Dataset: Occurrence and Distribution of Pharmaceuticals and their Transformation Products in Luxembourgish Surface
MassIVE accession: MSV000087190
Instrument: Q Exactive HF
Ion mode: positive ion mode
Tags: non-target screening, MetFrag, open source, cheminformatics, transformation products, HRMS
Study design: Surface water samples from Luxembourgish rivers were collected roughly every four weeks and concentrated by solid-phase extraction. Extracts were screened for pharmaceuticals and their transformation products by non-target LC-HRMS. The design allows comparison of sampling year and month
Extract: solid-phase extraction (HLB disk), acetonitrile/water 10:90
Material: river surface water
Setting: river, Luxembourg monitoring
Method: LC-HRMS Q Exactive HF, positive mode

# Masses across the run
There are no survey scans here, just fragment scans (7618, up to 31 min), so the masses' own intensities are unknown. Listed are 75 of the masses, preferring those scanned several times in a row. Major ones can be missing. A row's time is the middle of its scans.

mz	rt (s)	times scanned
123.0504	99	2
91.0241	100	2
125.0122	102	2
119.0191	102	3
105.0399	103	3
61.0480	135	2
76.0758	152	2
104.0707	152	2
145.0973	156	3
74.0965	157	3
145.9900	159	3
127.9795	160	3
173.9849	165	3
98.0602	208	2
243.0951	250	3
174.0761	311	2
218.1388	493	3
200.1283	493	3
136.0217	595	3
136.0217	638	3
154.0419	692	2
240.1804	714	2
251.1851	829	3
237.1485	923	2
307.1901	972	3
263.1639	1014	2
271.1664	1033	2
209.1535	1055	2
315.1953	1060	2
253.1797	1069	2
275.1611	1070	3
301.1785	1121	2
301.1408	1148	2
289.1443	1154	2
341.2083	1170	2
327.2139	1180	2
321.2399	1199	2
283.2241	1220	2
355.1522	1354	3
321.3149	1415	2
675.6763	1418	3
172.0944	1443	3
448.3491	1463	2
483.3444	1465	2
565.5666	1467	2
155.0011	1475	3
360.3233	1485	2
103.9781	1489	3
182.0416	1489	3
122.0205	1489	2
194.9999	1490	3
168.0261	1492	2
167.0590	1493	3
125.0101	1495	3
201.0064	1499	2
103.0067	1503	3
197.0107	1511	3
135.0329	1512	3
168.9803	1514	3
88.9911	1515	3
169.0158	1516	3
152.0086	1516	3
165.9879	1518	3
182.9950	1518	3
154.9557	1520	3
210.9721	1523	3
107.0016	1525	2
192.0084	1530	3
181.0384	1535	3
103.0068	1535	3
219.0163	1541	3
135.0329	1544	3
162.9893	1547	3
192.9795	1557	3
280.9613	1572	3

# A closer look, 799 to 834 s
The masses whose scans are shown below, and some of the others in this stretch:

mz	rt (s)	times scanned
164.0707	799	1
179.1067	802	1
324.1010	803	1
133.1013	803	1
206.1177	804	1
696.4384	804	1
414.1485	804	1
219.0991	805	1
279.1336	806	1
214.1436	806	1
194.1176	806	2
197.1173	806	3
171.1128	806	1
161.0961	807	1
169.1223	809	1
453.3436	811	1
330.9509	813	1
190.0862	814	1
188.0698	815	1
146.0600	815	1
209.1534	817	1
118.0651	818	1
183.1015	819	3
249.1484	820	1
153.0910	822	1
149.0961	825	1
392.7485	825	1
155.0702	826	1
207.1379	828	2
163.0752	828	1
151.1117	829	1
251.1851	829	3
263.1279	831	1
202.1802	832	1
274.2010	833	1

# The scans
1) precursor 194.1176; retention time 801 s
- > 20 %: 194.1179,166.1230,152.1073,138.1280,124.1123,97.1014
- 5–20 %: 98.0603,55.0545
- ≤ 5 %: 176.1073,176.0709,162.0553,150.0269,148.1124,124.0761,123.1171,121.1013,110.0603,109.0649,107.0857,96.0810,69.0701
Composition C11H16NO2+; not identified further.
Peak assignments:
- 55.0545 C4H7+
- 69.0701 C5H9+
- 97.1014 C7H13+ (C4H3NO2 lost)
- 98.0603 C5H8NO+ (C6H8O lost)
- 107.0857 C8H11+ (C3H5NO2 lost)
- 109.0649 C7H9O+ (C4H7NO lost)
- 110.0603 C6H8NO+ (C5H8O lost)
- 121.1013 C9H13+ (C2H3NO2 lost)
- 124.0761 C7H10NO+ (C4H6O lost)
- 124.1123 C8H14N+ (C3H2O2 lost)
- 138.1280 C9H16N+ (C2O2 lost)
- 148.1124 C10H14N+ (CH2O2 lost)
- 152.1073 C9H14NO+ (C2H2O lost)
- 166.1230 C10H16NO+ (CO lost)
- 176.1073 C11H14NO+ (H2O lost)
- 194.1179 precursor

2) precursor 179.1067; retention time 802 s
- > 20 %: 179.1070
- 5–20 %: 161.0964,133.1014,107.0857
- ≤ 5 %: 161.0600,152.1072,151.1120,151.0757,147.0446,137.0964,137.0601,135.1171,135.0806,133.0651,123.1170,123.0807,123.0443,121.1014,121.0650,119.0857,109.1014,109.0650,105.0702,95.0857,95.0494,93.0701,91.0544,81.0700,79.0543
Composition C11H15O2+; not identified further.
Peak assignments:
- 91.0544 C7H7+ (C4H8O2 lost)
- 93.0701 C7H9+ (C4H6O2 lost)
- 95.0494 C6H7O+ (C5H8O lost)
- 105.0702 C8H9+ (C3H6O2 lost)
- 107.0857 C8H11+ (C3H4O2 lost)
- 109.0650 C7H9O+ (C4H6O lost)
- 109.1014 C8H13+ (C3H2O2 lost)
- 119.0857 C9H11+ (C2H4O2 lost)
- 121.0650 C8H9O+ (C3H6O lost)
- 123.0443 C7H7O2+ (C4H8 lost)
- 123.0807 C8H11O+ (C3H4O lost)
- 123.1170 C9H15+ (C2O2 lost)
- 133.0651 C9H9O+ (C2H6O lost)
- 133.1014 C10H13+ (CH2O2 lost)
- 135.0806 C9H11O+ (C2H4O lost)
- 135.1171 C10H15+ (CO2 lost)
- 137.0601 C8H9O2+ (C3H6 lost)
- 137.0964 C9H13O+ (C2H2O lost)
- 151.0757 C9H11O2+ (C2H4 lost)
- 151.1120 C10H15O+ (CO lost)
- 161.0964 C11H13O+ (H2O lost)
- 179.1070 precursor

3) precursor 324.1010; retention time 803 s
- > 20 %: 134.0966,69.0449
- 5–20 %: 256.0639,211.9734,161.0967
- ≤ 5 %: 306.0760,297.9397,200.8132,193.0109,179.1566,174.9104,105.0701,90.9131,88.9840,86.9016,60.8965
[M+H]+ of C14H17N3O4S; best candidate, uncertain: Metazachlor ESA, Cc1cccc(C)c1N(Cn1cccn1)C(=O)CS(=O)(=O)O.
Peak assignments:
- 69.0449 C3H5N2+
- 105.0701 C8H9+
- 134.0966 C9H12N+
- 161.0967 C11H13O+
- 256.0639 C11H14NO4S+ (C3H4N2 lost)
Ranked candidates for C14H17N3O4S [M+H]+:
- 0.67 Metazachlor ESA, Cc1cccc(C)c1N(Cn1cccn1)C(=O)CS(=O)(=O)O
- 0.33 something else

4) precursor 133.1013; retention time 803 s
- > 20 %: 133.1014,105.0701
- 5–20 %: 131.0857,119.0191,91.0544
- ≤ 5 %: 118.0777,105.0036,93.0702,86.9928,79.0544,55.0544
Composition C10H13+; not identified further.
Peak assignments:
- 79.0544 C6H7+ (C4H6 lost)
- 91.0544 C7H7+ (C3H6 lost)
- 93.0702 C7H9+ (C3H4 lost)
- 105.0701 C8H9+ (C2H4 lost)
- 133.1014 precursor

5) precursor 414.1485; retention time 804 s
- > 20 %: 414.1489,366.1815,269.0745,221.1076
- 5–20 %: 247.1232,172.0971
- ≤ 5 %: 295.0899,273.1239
C21H24N3O4S+; most likely C21H23N3O4S as [M+H]+. No structure assigned.
Peak assignments:
- 172.0971 C8H14NO3+
- 221.1076 C15H13N2+
- 247.1232 C17H15N2+
- 269.0745 C15H13N2OS+
- 366.1815 C21H24N3O3+ (OS lost)
- 414.1489 precursor
Ranked candidates for C21H23N3O4S [M+H]+:
- 0.20 O=C(O)COCCN1CCN(C2=Nc3ccccc3S(=O)c3ccccc32)CC1 (in silico)
- 0.80 something else

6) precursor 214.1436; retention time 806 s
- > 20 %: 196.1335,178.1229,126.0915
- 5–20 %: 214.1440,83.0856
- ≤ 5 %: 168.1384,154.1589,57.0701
Composition C11H20NO3+; not identified further.
Peak assignments:
- 83.0856 C6H11+
- 126.0915 C7H12NO+ (C4H8O2 lost)
- 168.1384 C10H18NO+ (CH2O2 lost)
- 178.1229 C11H16NO+ (2 H2O lost)
- 196.1335 C11H18NO2+ (H2O lost)
- 214.1440 precursor

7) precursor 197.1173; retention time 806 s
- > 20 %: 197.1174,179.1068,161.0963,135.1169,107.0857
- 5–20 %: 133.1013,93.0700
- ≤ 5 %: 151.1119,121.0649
C11H16O3, seen as [M+H]+. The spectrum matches Loliolide, CC1(C)CC(O)CC2(C)OC(=O)C=C12 (MSI level 2). Isomers are not excluded.
Peak assignments:
- 93.0700 C7H9+
- 107.0857 C8H11+ (C3H6O3 lost)
- 121.0649 C8H9O+ (C3H8O2 lost)
- 133.1013 C10H13+ (CH2O2 + H2O lost)
- 135.1169 C10H15+ (CH2O3 lost)
- 151.1119 C10H15O+ (CH2O2 lost)
- 161.0963 C11H13O+ (2 H2O lost)
- 179.1068 C11H15O2+ (H2O lost)
- 197.1174 precursor

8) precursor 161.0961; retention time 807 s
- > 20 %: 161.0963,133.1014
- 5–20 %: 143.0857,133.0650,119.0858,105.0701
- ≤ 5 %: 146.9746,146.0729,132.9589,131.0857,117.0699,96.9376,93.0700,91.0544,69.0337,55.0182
Composition C11H13O+; not identified further. Possibly formed in the source.
Peak assignments:
- 55.0182 C3H3O+
- 91.0544 C7H7+ (C4H6O lost)
- 93.0700 C7H9+ (C4H4O lost)
- 105.0701 C8H9+ (C3H4O lost)
- 119.0858 C9H11+ (C2H2O lost)
- 131.0857 C10H11+ (CH2O lost)
- 133.0650 C9H9O+ (C2H4 lost)
- 133.1014 C10H13+ (CO lost)
- 143.0857 C11H11+ (H2O lost)
- 161.0963 precursor

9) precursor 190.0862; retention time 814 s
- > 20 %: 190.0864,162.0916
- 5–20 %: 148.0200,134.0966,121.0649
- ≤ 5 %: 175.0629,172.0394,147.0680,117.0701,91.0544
Composition C11H12NO2+; not identified further.
Peak assignments:
- 121.0649 C8H9O+ (C3H3NO lost)
- 134.0966 C9H12N+ (C2O2 lost)
- 147.0680 C9H9NO+•
- 162.0916 C10H12NO+ (CO lost)
- 190.0864 precursor

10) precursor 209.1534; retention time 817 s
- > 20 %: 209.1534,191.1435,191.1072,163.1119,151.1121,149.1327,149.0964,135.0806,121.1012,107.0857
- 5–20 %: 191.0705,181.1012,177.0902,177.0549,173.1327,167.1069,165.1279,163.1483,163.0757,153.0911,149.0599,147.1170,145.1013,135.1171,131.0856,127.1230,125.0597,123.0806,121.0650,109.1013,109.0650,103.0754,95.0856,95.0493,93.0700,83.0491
Composition C13H21O2+; not identified further.
Peak assignments:
- 83.0491 C5H7O+
- 93.0700 C7H9+
- 95.0493 C6H7O+
- 95.0856 C7H11+
- 103.0754 C5H11O2+
- 107.0857 C8H11+
- 109.0650 C7H9O+
- 109.1013 C8H13+
- 121.0650 C8H9O+ (C5H12O lost)
- 121.1012 C9H13+ (C4H8O2 lost)
- 123.0806 C8H11O+ (C5H10O lost)
- 125.0597 C7H9O2+ (C6H12 lost)
- 131.0856 C10H11+
- 135.0806 C9H11O+ (C4H10O lost)
- 135.1171 C10H15+ (C3H6O2 lost)
- 145.1013 C11H13+
- 147.1170 C11H15+ (C2H6O2 lost)
- 149.0964 C10H13O+ (C3H8O lost)
- 149.1327 C11H17+ (C2H4O2 lost)
- 151.1121 C10H15O+ (C3H6O lost)
- 153.0911 C9H13O2+ (C4H8 lost)
- 163.1119 C11H15O+ (C2H6O lost)
- 163.1483 C12H19+ (CH2O2 lost)
- 165.1279 C11H17O+ (C2H4O lost)
- 167.1069 C10H15O2+ (C3H6 lost)
- 173.1327 C13H17+ (2 H2O lost)
- 191.1435 C13H19O+ (H2O lost)
- 209.1534 precursor

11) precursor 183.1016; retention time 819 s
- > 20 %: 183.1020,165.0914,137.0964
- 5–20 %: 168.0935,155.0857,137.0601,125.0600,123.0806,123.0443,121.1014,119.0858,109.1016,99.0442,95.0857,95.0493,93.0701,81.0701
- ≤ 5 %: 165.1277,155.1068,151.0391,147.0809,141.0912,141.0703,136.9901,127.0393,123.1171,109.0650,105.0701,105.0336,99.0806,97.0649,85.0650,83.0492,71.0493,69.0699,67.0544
Composition C10H15O3+; not identified further.
Peak assignments:
- 67.0544 C5H7+
- 69.0699 C5H9+
- 71.0493 C4H7O+
- 81.0701 C6H9+
- 83.0492 C5H7O+
- 85.0650 C5H9O+ (C5H6O2 lost)
- 93.0701 C7H9+ (C3H6O3 lost)
- 95.0493 C6H7O+ (C4H8O2 lost)
- 95.0857 C7H11+ (C3H4O3 lost)
- 97.0649 C6H9O+ (C4H6O2 lost)
- 99.0442 C5H7O2+ (C5H8O lost)
- 99.0806 C6H11O+ (C4H4O2 lost)
- 105.0336 C7H5O+
- 105.0701 C8H9+ (C2H6O3 lost)
- 109.0650 C7H9O+ (C3H6O2 lost)
- 109.1016 C8H13+ (C2H2O3 lost)
- 119.0858 C9H11+ (CH2O2 + H2O lost)
- 121.1014 C9H13+ (CH2O3 lost)
- 123.0443 C7H7O2+ (C3H8O lost)
- 123.0806 C8H11O+ (C2H4O2 lost)
- 125.0600 C7H9O2+ (C3H6O lost)
- 127.0393 C6H7O3+ (C4H8 lost)
- 137.0601 C8H9O2+ (C2H6O lost)
- 137.0964 C9H13O+ (CH2O2 lost)
- 141.0912 C8H13O2+ (C2H2O lost)
- 147.0809 C10H11O+ (2 H2O lost)
- 155.1068 C9H15O2+ (CO lost)
- 165.0914 C10H13O2+ (H2O lost)
- 183.1020 precursor

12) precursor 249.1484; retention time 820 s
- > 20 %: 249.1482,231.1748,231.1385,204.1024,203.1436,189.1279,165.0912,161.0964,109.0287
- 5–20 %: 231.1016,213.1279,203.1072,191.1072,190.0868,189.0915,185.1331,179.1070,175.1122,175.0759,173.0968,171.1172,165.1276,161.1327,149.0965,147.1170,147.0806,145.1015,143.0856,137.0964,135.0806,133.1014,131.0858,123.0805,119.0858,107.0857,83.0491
C15H21O3+; most likely C15H20O3 as [M+H]+. No structure assigned.
Peak assignments:
- 83.0491 C5H7O+
- 107.0857 C8H11+
- 109.0287 C6H5O2+
- 119.0858 C9H11+
- 123.0805 C8H11O+
- 131.0858 C10H11+
- 133.1014 C10H13+
- 135.0806 C9H11O+
- 137.0964 C9H13O+
- 143.0856 C11H11+
- 145.1015 C11H13+
- 147.0806 C10H11O+
- 147.1170 C11H15+
- 149.0965 C10H13O+
- 161.0964 C11H13O+ (C4H8O2 lost)
- 161.1327 C12H17+ (C3H4O3 lost)
- 165.0912 C10H13O2+ (C5H8O lost)
- 165.1276 C11H17O+ (C4H4O2 lost)
- 171.1172 C13H15+ (C2H6O3 lost)
- 173.0968 C12H13O+ (C3H8O2 lost)
- 175.0759 C11H11O2+ (C4H10O lost)
- 175.1122 C12H15O+ (C3H6O2 lost)
- 179.1070 C11H15O2+ (C4H6O lost)
- 185.1331 C14H17+ (CH2O2 + H2O lost)
- 189.0915 C12H13O2+ (C3H8O lost)
- 189.1279 C13H17O+ (C2H4O2 lost)
- 191.1072 C12H15O2+ (C3H6O lost)
- 203.1072 C13H15O2+ (C2H6O lost)
- 203.1436 C14H19O+ (CH2O2 lost)
- 213.1279 C15H17O+ (2 H2O lost)
- 231.1385 C15H19O2+ (H2O lost)
- 249.1482 precursor

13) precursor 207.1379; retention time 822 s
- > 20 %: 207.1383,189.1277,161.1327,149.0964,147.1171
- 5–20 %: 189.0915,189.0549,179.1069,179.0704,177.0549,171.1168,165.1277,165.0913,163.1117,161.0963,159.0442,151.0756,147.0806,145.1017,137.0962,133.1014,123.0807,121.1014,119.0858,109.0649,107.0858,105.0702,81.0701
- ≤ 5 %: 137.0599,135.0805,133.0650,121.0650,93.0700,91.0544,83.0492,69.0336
C13H19O2+; most likely C13H18O2 as [M+H]+. No structure assigned.
Peak assignments:
- 69.0336 C4H5O+
- 81.0701 C6H9+
- 83.0492 C5H7O+
- 91.0544 C7H7+
- 93.0700 C7H9+
- 105.0702 C8H9+
- 107.0858 C8H11+
- 109.0649 C7H9O+ (C6H10O lost)
- 119.0858 C9H11+ (C4H8O2 lost)
- 121.0650 C8H9O+ (C5H10O lost)
- 121.1014 C9H13+ (C4H6O2 lost)
- 123.0807 C8H11O+ (C5H8O lost)
- 133.0650 C9H9O+ (C4H10O lost)
- 133.1014 C10H13+ (C3H6O2 lost)
- 135.0805 C9H11O+ (C4H8O lost)
- 137.0599 C8H9O2+ (C5H10 lost)
- 137.0962 C9H13O+ (C4H6O lost)
- 145.1017 C11H13+ (C2H6O2 lost)
- 147.0806 C10H11O+ (C3H8O lost)
- 147.1171 C11H15+ (C2H4O2 lost)
- 149.0964 C10H13O+ (C3H6O lost)
- 151.0756 C9H11O2+ (C4H8 lost)
- 161.0963 C11H13O+ (C2H6O lost)
- 161.1327 C12H17+ (CH2O2 lost)
- 163.1117 C11H15O+ (C2H4O lost)
- 165.0913 C10H13O2+ (C3H6 lost)
- 165.1277 C11H17O+ (C2H2O lost)
- 171.1168 C13H15+ (2 H2O lost)
- 179.1069 C11H15O2+ (C2H4 lost)
- 189.1277 C13H17O+ (H2O lost)
- 207.1383 precursor
Ranked candidates for C13H18O2 [M+H]+:
- 0.07 4-Oxo-b-ionone, CC(=O)C=CC1=C(C)C(=O)CCC1(C)C
- 0.06 CC1=CCC2(O1)C(C)=CC(=O)CC2(C)C
- 0.05 3,5,5-trimethyl-4-[(E)-3-oxobut-1-enyl]cyclohex-3-en-1-one, CC(=O)C=CC1=C(C)CC(=O)CC1(C)C
- 0.82 something else

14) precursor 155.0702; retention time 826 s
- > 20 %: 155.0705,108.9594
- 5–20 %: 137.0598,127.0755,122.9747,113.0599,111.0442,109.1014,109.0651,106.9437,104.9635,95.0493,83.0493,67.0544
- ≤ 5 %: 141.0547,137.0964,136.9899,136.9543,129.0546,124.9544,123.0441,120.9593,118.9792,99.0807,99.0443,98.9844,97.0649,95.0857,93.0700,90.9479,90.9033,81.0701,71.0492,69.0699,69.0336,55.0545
Composition C8H11O3+; not identified further. This scan alone may not settle the call.
Peak assignments:
- 55.0545 C4H7+
- 67.0544 C5H7+ (C3H4O3 lost)
- 69.0336 C4H5O+ (C4H6O2 lost)
- 69.0699 C5H9+ (C3H2O3 lost)
- 71.0492 C4H7O+ (C4H4O2 lost)
- 81.0701 C6H9+ (C2H2O3 lost)
- 83.0493 C5H7O+ (C3H4O2 lost)
- 93.0700 C7H9+ (CH2O3 lost)
- 95.0493 C6H7O+ (C2H4O2 lost)
- 97.0649 C6H9O+ (C2H2O2 lost)
- 99.0443 C5H7O2+ (C3H4O lost)
- 99.0807 C6H11O+ (C2O2 lost)
- 109.0651 C7H9O+ (CH2O2 lost)
- 111.0442 C6H7O2+ (C2H4O lost)
- 113.0599 C6H9O2+ (C2H2O lost)
- 123.0441 C7H7O2+ (CH4O lost)
- 127.0755 C7H11O2+ (CO lost)
- 129.0546 C6H9O3+ (C2H2 lost)
- 137.0598 C8H9O2+ (H2O lost)
- 141.0547 C7H9O3+ (CH2 lost)
- 155.0705 precursor

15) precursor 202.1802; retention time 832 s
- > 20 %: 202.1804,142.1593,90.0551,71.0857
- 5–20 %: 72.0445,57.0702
C11H24NO2+; most likely C11H23NO2 as [M+H]+. No structure assigned.
Peak assignments:
- 57.0702 C4H9+
- 71.0857 C5H11+
- 72.0445 C3H6NO+
- 90.0551 C3H8NO2+
- 142.1593 C9H20N+ (C2H4O2 lost)
- 202.1804 precursor

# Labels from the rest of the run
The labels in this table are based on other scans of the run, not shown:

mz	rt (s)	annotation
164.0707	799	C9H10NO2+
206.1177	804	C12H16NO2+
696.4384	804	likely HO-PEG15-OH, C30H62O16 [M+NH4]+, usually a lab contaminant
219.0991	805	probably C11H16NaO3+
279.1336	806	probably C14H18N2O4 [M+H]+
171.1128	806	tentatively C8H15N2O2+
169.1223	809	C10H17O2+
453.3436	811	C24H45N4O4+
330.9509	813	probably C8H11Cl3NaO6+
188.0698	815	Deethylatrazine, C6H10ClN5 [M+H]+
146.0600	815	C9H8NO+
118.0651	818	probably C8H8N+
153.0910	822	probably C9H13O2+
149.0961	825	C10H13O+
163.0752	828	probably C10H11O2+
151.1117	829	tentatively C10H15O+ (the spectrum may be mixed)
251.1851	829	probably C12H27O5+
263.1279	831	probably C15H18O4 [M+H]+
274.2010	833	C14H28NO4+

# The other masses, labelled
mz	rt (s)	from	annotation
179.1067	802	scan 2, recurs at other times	C11H15O2+ (perhaps background, or a peak's tail)
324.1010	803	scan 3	tentatively Metazachlor ESA, C14H17N3O4S [M+H]+
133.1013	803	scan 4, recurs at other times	C10H13+ (perhaps background, or a peak's tail)
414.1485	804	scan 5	probably C21H23N3O4S [M+H]+
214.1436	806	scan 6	C11H20NO3+
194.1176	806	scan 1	C11H16NO2+
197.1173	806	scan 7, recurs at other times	putatively Loliolide, C11H16O3 [M+H]+ (perhaps background, or a peak's tail)
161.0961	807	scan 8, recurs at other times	C11H13O+ (perhaps background, or a peak's tail)
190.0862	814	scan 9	C11H12NO2+
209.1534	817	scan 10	C13H21O2+
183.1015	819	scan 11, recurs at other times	C10H15O3+ (perhaps background, or a peak's tail)
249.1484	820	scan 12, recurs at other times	probably C15H20O3 [M+H]+ (perhaps background, or a peak's tail)
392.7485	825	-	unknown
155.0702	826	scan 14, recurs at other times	probably C8H11O3+ (perhaps background, or a peak's tail)
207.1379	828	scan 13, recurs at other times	probably C13H18O2 [M+H]+ (perhaps background, or a peak's tail)
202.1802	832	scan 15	probably C11H23NO2 [M+H]+